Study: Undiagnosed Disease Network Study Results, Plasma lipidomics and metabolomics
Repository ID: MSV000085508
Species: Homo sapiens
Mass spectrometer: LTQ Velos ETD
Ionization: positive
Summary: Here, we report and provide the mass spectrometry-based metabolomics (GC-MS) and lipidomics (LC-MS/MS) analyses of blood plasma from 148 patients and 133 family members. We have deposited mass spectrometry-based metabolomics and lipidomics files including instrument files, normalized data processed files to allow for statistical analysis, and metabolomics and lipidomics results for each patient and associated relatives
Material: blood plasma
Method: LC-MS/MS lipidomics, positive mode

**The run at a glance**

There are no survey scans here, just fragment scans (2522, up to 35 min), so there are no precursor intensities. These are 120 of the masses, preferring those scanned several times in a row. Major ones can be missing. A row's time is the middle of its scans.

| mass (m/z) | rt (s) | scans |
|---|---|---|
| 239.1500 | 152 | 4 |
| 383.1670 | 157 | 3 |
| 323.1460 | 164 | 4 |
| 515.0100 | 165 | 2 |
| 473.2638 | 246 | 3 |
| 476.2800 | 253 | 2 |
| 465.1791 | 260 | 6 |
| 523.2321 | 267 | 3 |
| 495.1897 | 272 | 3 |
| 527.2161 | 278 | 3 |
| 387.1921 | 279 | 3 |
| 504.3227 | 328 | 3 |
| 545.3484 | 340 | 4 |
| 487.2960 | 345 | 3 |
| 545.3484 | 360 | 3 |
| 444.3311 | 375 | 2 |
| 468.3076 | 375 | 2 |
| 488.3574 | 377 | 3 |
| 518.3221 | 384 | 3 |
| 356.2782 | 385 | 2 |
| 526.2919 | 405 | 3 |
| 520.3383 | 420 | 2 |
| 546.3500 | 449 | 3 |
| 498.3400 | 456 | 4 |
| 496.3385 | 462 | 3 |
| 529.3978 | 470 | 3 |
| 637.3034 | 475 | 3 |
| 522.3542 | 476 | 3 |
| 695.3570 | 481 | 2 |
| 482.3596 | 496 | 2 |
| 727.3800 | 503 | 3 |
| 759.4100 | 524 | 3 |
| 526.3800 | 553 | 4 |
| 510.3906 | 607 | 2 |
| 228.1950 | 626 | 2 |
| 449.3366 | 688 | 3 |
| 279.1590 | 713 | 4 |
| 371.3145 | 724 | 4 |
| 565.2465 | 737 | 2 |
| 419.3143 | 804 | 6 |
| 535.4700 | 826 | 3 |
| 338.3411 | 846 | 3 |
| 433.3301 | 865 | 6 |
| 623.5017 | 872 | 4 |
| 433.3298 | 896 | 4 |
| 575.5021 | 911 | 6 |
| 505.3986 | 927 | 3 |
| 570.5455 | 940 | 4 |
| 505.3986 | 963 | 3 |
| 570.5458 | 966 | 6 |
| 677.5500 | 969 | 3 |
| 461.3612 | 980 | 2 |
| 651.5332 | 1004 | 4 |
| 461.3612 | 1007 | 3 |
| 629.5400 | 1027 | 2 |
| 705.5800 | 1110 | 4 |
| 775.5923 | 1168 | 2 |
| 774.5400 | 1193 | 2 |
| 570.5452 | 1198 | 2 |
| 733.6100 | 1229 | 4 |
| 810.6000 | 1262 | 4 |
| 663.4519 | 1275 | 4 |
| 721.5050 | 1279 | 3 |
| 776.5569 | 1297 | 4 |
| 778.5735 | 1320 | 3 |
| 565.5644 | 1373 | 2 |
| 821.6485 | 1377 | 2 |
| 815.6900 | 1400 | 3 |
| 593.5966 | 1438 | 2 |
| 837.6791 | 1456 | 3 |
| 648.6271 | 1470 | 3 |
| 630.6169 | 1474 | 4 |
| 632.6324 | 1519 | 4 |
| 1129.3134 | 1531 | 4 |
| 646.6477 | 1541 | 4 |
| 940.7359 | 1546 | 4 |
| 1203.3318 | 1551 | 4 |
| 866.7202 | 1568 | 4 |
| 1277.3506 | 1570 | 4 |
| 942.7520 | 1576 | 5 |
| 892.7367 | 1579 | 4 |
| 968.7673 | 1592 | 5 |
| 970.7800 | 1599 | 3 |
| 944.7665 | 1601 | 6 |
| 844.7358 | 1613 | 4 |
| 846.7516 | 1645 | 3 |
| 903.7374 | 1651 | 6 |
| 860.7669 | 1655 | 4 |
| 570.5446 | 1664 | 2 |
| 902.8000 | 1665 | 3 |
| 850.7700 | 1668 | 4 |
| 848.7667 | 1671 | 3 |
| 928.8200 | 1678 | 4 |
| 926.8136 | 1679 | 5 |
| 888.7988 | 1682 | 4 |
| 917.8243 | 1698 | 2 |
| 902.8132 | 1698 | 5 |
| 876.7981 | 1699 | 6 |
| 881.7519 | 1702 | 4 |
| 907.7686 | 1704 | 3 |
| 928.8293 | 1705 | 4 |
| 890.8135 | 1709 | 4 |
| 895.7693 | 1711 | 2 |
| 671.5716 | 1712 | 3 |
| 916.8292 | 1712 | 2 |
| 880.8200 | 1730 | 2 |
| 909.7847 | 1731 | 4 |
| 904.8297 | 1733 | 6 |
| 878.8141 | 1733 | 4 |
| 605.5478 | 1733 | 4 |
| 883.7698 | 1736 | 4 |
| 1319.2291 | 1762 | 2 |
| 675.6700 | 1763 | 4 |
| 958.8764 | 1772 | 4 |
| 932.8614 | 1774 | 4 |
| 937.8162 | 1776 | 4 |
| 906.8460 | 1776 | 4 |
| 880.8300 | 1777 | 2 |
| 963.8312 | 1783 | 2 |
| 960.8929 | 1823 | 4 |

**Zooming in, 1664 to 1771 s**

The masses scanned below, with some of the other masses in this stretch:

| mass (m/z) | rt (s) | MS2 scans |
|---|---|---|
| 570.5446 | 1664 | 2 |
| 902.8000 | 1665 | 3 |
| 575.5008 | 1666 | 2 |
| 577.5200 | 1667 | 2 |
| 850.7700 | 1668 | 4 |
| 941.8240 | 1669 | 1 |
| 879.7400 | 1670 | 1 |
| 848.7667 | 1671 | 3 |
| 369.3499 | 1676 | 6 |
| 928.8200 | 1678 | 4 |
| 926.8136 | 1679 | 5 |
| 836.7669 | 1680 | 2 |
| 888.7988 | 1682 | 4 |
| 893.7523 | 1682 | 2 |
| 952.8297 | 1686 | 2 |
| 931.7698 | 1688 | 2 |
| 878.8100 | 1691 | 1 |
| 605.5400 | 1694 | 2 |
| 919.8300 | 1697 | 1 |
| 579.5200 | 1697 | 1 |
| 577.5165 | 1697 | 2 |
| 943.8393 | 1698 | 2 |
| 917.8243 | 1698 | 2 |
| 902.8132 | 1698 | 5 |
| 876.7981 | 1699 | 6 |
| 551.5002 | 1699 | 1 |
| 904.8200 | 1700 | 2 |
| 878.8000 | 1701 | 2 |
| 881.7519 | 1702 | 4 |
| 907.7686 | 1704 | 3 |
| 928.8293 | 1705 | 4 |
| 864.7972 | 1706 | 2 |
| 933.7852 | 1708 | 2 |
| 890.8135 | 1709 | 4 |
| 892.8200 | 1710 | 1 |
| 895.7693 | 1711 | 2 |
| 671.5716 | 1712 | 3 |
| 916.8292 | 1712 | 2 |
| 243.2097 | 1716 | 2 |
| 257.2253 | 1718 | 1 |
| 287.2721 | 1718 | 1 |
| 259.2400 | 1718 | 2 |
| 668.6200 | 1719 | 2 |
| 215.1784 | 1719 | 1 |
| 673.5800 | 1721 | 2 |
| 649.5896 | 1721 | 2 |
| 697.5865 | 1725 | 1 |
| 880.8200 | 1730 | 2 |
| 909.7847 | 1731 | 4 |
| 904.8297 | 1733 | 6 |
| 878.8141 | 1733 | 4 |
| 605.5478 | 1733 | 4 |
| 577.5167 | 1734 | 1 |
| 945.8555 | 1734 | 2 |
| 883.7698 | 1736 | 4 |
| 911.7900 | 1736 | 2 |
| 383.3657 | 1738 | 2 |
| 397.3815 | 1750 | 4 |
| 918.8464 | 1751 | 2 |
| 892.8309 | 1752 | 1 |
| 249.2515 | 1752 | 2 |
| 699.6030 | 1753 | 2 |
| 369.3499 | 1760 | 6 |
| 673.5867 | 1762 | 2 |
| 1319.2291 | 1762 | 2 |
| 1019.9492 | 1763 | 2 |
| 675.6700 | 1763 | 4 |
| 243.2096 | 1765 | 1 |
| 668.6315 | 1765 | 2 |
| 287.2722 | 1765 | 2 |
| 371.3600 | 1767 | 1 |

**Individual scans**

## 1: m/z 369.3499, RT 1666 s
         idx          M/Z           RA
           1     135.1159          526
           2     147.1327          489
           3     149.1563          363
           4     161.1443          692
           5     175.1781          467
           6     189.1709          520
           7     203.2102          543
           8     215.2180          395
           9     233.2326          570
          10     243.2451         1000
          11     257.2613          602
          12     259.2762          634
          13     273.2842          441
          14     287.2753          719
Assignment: Composition C27H45+; not identified further. A better scan would help confirm this. Some main peaks are unassigned, so the spectrum may be mixed.

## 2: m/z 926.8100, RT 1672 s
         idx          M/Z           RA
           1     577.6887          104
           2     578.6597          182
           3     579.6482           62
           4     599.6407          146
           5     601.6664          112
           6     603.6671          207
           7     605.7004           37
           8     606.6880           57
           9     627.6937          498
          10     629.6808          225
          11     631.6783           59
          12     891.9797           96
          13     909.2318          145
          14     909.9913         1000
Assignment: Tentative composition C59H108NO6+. A better scan would help confirm this.

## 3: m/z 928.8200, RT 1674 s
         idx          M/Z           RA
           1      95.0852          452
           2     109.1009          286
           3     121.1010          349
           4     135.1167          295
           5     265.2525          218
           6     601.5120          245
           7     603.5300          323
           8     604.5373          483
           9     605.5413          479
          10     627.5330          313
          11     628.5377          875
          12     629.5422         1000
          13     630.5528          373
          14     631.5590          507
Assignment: Composition C59H108NO6+; not identified further. The selected precursor is its M+2 isotope peak.

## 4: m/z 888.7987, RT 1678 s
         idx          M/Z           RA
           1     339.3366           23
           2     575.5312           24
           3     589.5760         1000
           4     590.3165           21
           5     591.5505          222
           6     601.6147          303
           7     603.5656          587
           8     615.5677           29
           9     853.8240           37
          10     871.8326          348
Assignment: Tentative composition C56H106NO6+.

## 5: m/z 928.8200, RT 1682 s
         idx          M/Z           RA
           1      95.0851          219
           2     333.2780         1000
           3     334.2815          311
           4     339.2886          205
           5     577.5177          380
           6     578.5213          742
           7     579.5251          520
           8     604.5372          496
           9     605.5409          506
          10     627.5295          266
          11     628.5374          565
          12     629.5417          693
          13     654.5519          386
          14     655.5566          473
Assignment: Composition C59H108NO6+; not identified further. The selected precursor is its M+2 isotope peak.

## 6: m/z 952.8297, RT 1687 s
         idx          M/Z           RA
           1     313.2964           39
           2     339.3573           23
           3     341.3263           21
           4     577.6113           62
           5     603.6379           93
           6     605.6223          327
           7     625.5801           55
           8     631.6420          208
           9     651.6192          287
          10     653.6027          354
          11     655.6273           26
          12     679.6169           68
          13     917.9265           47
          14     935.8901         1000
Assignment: Tentative composition C61H110NO6+. A better scan would help confirm this.

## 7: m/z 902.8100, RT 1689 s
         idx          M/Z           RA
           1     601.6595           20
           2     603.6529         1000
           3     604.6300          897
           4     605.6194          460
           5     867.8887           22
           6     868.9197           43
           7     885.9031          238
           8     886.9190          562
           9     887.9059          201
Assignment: Tentative composition C57H108NO6+. A better scan would help confirm this. Some main peaks are unassigned, so the spectrum may be mixed.

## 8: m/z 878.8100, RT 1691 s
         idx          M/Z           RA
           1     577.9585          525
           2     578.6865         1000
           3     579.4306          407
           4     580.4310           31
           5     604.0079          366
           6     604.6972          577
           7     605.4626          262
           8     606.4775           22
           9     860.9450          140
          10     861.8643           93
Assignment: Tentative composition C55H108NO6+. A better scan would help confirm this. Some main peaks are unassigned, so the spectrum may be mixed.

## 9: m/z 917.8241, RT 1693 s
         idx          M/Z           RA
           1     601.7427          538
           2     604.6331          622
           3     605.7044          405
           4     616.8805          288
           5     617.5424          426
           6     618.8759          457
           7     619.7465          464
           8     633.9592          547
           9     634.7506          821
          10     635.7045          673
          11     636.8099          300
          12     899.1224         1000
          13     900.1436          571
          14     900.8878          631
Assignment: Tentative composition C57H109N2O6+. A better scan would help confirm this.

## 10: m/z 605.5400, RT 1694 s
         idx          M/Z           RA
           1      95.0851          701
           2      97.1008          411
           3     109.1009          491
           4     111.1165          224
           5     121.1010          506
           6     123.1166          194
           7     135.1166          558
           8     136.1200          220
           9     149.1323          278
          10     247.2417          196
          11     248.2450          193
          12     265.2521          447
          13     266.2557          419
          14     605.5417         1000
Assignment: Candidate ion formulas, none certain: C39H74O2P+, score 0.82. Top candidate: [M+H]+ of C39H73O2P. Low-mass fragments fit 135.1166 C10H15+, 121.1010 C9H13+, 109.1009 C8H13+, 97.1008 C7H13+, 95.0851 C7H11+.

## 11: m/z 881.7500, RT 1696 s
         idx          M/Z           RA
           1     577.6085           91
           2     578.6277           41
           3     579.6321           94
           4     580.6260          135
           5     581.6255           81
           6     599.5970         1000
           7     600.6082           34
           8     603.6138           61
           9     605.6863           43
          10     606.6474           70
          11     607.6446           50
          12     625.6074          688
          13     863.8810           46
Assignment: Likely formula C55H102O6 ([M+Na]+, ion C55H102NaO6+). A better scan would help confirm this.

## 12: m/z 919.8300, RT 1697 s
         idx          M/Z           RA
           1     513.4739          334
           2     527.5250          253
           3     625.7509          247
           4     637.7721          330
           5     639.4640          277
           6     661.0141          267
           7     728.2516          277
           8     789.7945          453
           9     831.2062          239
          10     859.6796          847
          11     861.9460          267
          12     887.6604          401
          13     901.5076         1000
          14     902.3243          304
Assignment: Tentative composition C57H109N2O6+. The selected precursor is its M+2 isotope peak.

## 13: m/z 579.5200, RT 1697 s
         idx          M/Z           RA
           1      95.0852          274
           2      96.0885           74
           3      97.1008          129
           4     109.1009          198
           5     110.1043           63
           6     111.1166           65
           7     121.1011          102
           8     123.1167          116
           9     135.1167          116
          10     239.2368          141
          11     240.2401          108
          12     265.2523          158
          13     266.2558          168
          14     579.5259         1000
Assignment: Low-mass fragments fit 135.1167 C10H15+, 123.1167 C9H15+, 109.1009 C8H13+, 97.1008 C7H13+, 95.0852 C7H11+.

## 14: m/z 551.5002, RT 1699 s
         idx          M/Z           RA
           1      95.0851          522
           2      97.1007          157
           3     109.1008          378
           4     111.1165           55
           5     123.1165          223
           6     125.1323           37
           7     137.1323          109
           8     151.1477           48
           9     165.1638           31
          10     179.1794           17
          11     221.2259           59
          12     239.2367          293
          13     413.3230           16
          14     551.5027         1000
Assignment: Assigned ions: 109.1008 C8H13+, 95.0851 C7H11+. Composition C35H67O4+; not identified further.

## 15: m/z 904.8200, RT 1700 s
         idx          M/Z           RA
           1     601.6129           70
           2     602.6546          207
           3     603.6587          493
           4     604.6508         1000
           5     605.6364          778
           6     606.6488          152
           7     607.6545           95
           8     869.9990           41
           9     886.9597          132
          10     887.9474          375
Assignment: Tentative composition C57H108NO6+. The selected precursor is its M+2 isotope peak.

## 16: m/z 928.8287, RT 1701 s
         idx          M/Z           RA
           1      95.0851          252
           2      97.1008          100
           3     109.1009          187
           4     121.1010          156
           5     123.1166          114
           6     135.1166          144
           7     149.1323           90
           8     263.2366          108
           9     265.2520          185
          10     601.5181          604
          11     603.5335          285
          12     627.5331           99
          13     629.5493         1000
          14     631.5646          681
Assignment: triacylglycerol; TG 56:4; C59H106O6; [M+NH4]+.

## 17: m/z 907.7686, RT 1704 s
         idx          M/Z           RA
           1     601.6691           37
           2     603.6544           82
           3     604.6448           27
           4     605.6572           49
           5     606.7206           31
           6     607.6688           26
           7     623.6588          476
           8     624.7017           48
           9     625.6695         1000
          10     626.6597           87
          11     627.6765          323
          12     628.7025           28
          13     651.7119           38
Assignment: Composition C57H104NaO6+; not identified further. A better scan would help confirm this.

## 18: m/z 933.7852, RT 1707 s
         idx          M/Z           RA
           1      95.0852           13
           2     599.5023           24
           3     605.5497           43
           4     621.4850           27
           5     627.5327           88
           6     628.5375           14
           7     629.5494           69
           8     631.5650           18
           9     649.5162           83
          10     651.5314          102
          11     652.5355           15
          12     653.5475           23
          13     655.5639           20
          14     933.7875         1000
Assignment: Elutes with scan 16, and the two masses fit one molecule, C59H106O6, as [M+NH4]+ there and [M+Na]+ here. That would make the ion C59H106NaO6+.

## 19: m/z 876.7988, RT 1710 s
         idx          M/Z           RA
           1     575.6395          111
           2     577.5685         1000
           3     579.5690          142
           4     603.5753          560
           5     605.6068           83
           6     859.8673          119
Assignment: This mass peaks at the same time as that of scan 11, and the two masses fit one molecule, C55H102O6, as [M+Na]+ there and [M+NH4]+ here. The ion is then C55H106NO6+.

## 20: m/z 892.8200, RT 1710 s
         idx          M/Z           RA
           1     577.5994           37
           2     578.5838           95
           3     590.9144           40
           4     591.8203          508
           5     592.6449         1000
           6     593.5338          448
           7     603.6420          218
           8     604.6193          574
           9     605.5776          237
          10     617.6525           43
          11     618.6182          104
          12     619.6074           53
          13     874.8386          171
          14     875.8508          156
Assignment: Tentative composition C56H108NO6+. The selected precursor is its M+2 isotope peak.

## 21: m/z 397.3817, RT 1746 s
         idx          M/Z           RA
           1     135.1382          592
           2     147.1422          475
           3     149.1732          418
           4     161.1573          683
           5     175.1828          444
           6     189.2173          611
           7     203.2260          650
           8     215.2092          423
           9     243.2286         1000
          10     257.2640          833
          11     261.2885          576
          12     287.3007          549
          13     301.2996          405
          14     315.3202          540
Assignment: Tentative composition C29H49+. A better scan would help confirm this. Some main peaks are unassigned, so the spectrum may be mixed.

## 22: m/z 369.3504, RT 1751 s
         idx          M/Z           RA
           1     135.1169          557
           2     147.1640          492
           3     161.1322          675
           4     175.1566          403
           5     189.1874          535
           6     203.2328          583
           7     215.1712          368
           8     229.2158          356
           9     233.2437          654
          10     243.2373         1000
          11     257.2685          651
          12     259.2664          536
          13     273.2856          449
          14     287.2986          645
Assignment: Tentative composition C27H45+. A better scan would help confirm this. Some main peaks are unassigned, so the spectrum may be mixed.

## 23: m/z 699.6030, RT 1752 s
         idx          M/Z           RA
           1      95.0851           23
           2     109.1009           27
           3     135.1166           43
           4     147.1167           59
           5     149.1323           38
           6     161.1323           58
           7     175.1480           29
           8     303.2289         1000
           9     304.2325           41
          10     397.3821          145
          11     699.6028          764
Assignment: Likely SE 29:1/18:2, CCCCCC=CCC=CCCCCCCCC(=O)OC1CCC2(C)C(=CCC3C2CCC2(C)C(C(C)CCC(CC)C(C)C)CCC32)C1 or a close isomer (C47H80O2, [M+Na]+).

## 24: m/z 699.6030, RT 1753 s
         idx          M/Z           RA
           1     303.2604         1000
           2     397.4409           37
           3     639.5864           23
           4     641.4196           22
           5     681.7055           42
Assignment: Composition C47H80NaO2+; not identified further. A better scan would help confirm this.

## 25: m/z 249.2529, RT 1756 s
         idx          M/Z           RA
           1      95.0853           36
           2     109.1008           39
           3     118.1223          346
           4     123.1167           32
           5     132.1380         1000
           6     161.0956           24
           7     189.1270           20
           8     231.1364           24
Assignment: Low-mass fragments fit 132.1380 C7H18NO+, 118.1223 C6H16NO+.

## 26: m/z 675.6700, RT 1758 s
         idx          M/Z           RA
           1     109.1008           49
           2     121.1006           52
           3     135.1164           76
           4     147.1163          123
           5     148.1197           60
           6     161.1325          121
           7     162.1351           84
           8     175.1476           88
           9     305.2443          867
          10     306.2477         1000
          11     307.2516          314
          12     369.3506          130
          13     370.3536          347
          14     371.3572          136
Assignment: Low-mass fragments fit 161.1325 C12H17+, 147.1163 C11H15+, 135.1164 C10H15+, 121.1006 C9H13+.

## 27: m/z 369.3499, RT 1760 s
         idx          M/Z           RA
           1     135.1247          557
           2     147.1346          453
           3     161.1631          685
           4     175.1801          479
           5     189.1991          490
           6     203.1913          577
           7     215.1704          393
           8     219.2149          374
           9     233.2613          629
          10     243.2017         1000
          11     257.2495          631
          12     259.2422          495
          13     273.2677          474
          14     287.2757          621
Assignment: Tentative composition C27H45+. A better scan would help confirm this. Some main peaks are unassigned, so the spectrum may be mixed.

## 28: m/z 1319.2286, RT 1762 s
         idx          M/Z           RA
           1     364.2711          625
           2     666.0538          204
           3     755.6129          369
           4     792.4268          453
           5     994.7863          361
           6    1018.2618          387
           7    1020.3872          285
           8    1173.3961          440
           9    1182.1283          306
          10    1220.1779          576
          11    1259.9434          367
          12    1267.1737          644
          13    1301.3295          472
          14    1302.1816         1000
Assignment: Composition C90H160NO4+; not identified further. Another ion of the same compound would help confirm this. Some main peaks are unassigned, so the spectrum may be mixed.

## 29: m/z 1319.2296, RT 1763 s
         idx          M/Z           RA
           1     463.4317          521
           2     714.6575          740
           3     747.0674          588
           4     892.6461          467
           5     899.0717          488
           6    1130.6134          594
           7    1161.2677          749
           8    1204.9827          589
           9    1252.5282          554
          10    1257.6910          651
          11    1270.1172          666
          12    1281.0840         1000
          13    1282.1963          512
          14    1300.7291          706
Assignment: Tentative composition C90H160NO4+. Another ion of the same compound would help confirm this.

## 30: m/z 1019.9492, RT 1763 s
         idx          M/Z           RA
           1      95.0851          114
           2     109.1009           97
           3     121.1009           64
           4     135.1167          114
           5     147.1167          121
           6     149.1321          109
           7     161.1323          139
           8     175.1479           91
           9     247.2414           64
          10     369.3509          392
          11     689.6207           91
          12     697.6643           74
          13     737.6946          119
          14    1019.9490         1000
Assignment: Likely formula C72H122O2 ([M+H]+, ion C72H123O2+). A better scan would help confirm this.
Ranked candidates for C72H122O2 [M+H]+:
- 0.25 CC(C)CCCC(C)C1CCC2C3CC=C4CC(CCCCCCCCC=CCCCCCCCC(=O)OC5CCC6(C)C(=CCC7C6CCC6(C)C(C(C)CCCC(C)C)CCC76)C5)CCC4(C)C3CCC12C
- 0.75 other

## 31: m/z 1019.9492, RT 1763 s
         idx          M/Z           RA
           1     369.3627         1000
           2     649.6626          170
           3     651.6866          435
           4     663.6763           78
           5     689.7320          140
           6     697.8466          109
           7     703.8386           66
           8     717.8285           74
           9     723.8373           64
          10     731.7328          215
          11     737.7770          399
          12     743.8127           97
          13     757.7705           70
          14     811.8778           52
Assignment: Tentative composition C72H123O2+. A better scan would help confirm this. Some main peaks are unassigned, so the spectrum may be mixed.

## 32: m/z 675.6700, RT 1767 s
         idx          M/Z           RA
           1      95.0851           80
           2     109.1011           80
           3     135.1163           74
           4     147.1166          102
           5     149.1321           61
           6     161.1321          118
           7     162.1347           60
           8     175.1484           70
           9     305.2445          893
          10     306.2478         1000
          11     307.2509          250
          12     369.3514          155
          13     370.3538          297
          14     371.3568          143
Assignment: Low-mass fragments fit 161.1321 C12H17+, 147.1166 C11H15+, 135.1163 C10H15+, 109.1011 C8H13+, 95.0851 C7H11+.

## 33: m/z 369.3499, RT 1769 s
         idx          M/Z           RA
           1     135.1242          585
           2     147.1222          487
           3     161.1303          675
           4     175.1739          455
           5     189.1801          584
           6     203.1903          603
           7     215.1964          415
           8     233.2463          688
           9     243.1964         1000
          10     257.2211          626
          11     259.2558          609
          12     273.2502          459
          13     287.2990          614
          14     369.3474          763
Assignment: Unassigned.

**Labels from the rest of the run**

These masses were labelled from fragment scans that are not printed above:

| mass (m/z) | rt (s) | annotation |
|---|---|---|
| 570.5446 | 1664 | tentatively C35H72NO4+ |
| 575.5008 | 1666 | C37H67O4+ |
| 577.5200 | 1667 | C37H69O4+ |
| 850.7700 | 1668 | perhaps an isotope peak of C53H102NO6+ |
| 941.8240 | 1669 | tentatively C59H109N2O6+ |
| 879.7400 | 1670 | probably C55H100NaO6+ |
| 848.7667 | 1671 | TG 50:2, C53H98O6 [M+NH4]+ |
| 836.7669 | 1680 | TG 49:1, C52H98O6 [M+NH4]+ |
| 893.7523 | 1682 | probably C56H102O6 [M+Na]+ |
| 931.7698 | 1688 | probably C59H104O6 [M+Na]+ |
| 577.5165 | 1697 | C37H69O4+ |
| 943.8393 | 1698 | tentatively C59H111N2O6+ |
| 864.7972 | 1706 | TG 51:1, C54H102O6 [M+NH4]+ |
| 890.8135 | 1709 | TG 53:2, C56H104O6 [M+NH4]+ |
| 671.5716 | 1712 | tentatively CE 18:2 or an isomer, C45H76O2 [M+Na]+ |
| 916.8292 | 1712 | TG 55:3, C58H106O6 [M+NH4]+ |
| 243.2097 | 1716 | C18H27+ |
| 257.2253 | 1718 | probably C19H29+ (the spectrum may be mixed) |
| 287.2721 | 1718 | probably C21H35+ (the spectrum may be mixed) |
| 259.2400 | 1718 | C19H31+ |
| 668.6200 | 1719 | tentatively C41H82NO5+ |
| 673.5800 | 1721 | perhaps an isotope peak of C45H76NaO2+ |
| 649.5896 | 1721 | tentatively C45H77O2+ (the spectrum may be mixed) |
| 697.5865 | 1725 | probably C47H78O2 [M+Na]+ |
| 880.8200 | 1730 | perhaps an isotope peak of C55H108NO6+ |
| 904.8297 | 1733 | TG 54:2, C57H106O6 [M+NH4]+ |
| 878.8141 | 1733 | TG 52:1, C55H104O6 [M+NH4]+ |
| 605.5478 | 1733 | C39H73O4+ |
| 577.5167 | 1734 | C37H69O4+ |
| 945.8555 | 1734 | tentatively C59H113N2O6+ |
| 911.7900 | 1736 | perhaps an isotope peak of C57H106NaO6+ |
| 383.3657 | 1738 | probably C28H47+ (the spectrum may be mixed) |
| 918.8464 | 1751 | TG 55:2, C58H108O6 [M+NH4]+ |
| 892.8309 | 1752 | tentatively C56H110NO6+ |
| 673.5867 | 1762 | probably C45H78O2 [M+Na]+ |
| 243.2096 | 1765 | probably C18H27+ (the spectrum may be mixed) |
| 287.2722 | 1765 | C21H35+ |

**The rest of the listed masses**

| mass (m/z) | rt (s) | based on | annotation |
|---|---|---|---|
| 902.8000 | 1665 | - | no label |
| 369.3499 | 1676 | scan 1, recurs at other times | probably C27H45+ (the spectrum may be mixed) (perhaps background, or a peak's tail) |
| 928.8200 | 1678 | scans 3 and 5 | perhaps an isotope peak of C59H108NO6+ |
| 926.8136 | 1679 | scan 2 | tentatively C59H108NO6+ |
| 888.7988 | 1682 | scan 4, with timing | probably [M+NH4]+ of the molecule that gives 893.7523 (C56H102O6) |
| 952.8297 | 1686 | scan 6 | tentatively C61H110NO6+ |
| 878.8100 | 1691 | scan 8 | tentatively C55H108NO6+ (the spectrum may be mixed) |
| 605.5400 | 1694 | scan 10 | no label |
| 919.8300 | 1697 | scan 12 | perhaps an isotope peak of C57H109N2O6+ |
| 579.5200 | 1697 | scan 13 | no label |
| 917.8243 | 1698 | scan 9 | tentatively C57H109N2O6+ |
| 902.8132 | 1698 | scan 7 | tentatively C57H108NO6+ (the spectrum may be mixed) |
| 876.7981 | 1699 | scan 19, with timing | probably [M+NH4]+ of the molecule that gives 881.7519 (C55H102O6) |
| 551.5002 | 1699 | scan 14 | C35H67O4+ |
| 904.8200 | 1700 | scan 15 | perhaps an isotope peak of C57H108NO6+ |
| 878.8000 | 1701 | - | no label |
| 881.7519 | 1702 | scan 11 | probably C55H102O6 [M+Na]+ |
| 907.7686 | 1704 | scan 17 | probably C57H104NaO6+ |
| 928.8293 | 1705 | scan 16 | TG 56:4, C59H106O6 [M+NH4]+ |
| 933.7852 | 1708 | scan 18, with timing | probably [M+Na]+ of the molecule that gives 928.8293 (TG 56:4) |
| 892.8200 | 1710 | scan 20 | perhaps an isotope peak of C56H108NO6+ |
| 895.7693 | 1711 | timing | probably [M+Na]+ of the molecule that gives 890.8135 (TG 53:2) |
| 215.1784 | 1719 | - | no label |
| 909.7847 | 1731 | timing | probably [M+Na]+ of the molecule that gives 904.8297 (TG 54:2) |
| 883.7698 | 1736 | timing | probably [M+Na]+ of the molecule that gives 878.8141 (TG 52:1) |
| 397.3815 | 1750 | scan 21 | tentatively C29H49+ (the spectrum may be mixed) |
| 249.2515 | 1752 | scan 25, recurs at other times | no label (perhaps background, or a peak's tail) |
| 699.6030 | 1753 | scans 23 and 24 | likely SE 29:1/18:2 or an isomer, C47H80O2 [M+Na]+ |
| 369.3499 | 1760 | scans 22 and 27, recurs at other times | tentatively C27H45+ (the spectrum may be mixed) (perhaps background, or a peak's tail) |
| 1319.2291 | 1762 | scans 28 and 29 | probably C90H160NO4+ (the spectrum may be mixed) |
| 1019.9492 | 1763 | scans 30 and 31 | probably C72H122O2 [M+H]+ |
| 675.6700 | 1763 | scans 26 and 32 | no label |
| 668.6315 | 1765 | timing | probably [M+NH4]+ of the molecule that gives 673.5867 (C45H78O2) |
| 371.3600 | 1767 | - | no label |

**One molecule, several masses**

- At 1682 s, 2 masses probably come from one molecule, C56H102O6: 893.7523 [M+Na]+ and 888.7988 [M+NH4]+.
- At 1702 s, 2 masses probably come from one molecule, C55H102O6: 881.7519 [M+Na]+ and 876.7981 [M+NH4]+.
- At 1705 s, 2 masses probably come from one molecule, TG 56:4 (C59H106O6): 928.8293 [M+NH4]+ and 933.7852 [M+Na]+.
- At 1709 s, 2 masses probably come from one molecule, TG 53:2 (C56H104O6): 890.8135 [M+NH4]+ and 895.7693 [M+Na]+.
- At 1733 s, 2 masses probably come from one molecule, TG 54:2 (C57H106O6): 904.8297 [M+NH4]+ and 909.7847 [M+Na]+.
- At 1733 s, 2 masses probably come from one molecule, TG 52:1 (C55H104O6): 878.8141 [M+NH4]+ and 883.7698 [M+Na]+.
- At 1762 s, 2 masses probably come from one molecule, C45H78O2: 673.5867 [M+Na]+ and 668.6315 [M+NH4]+.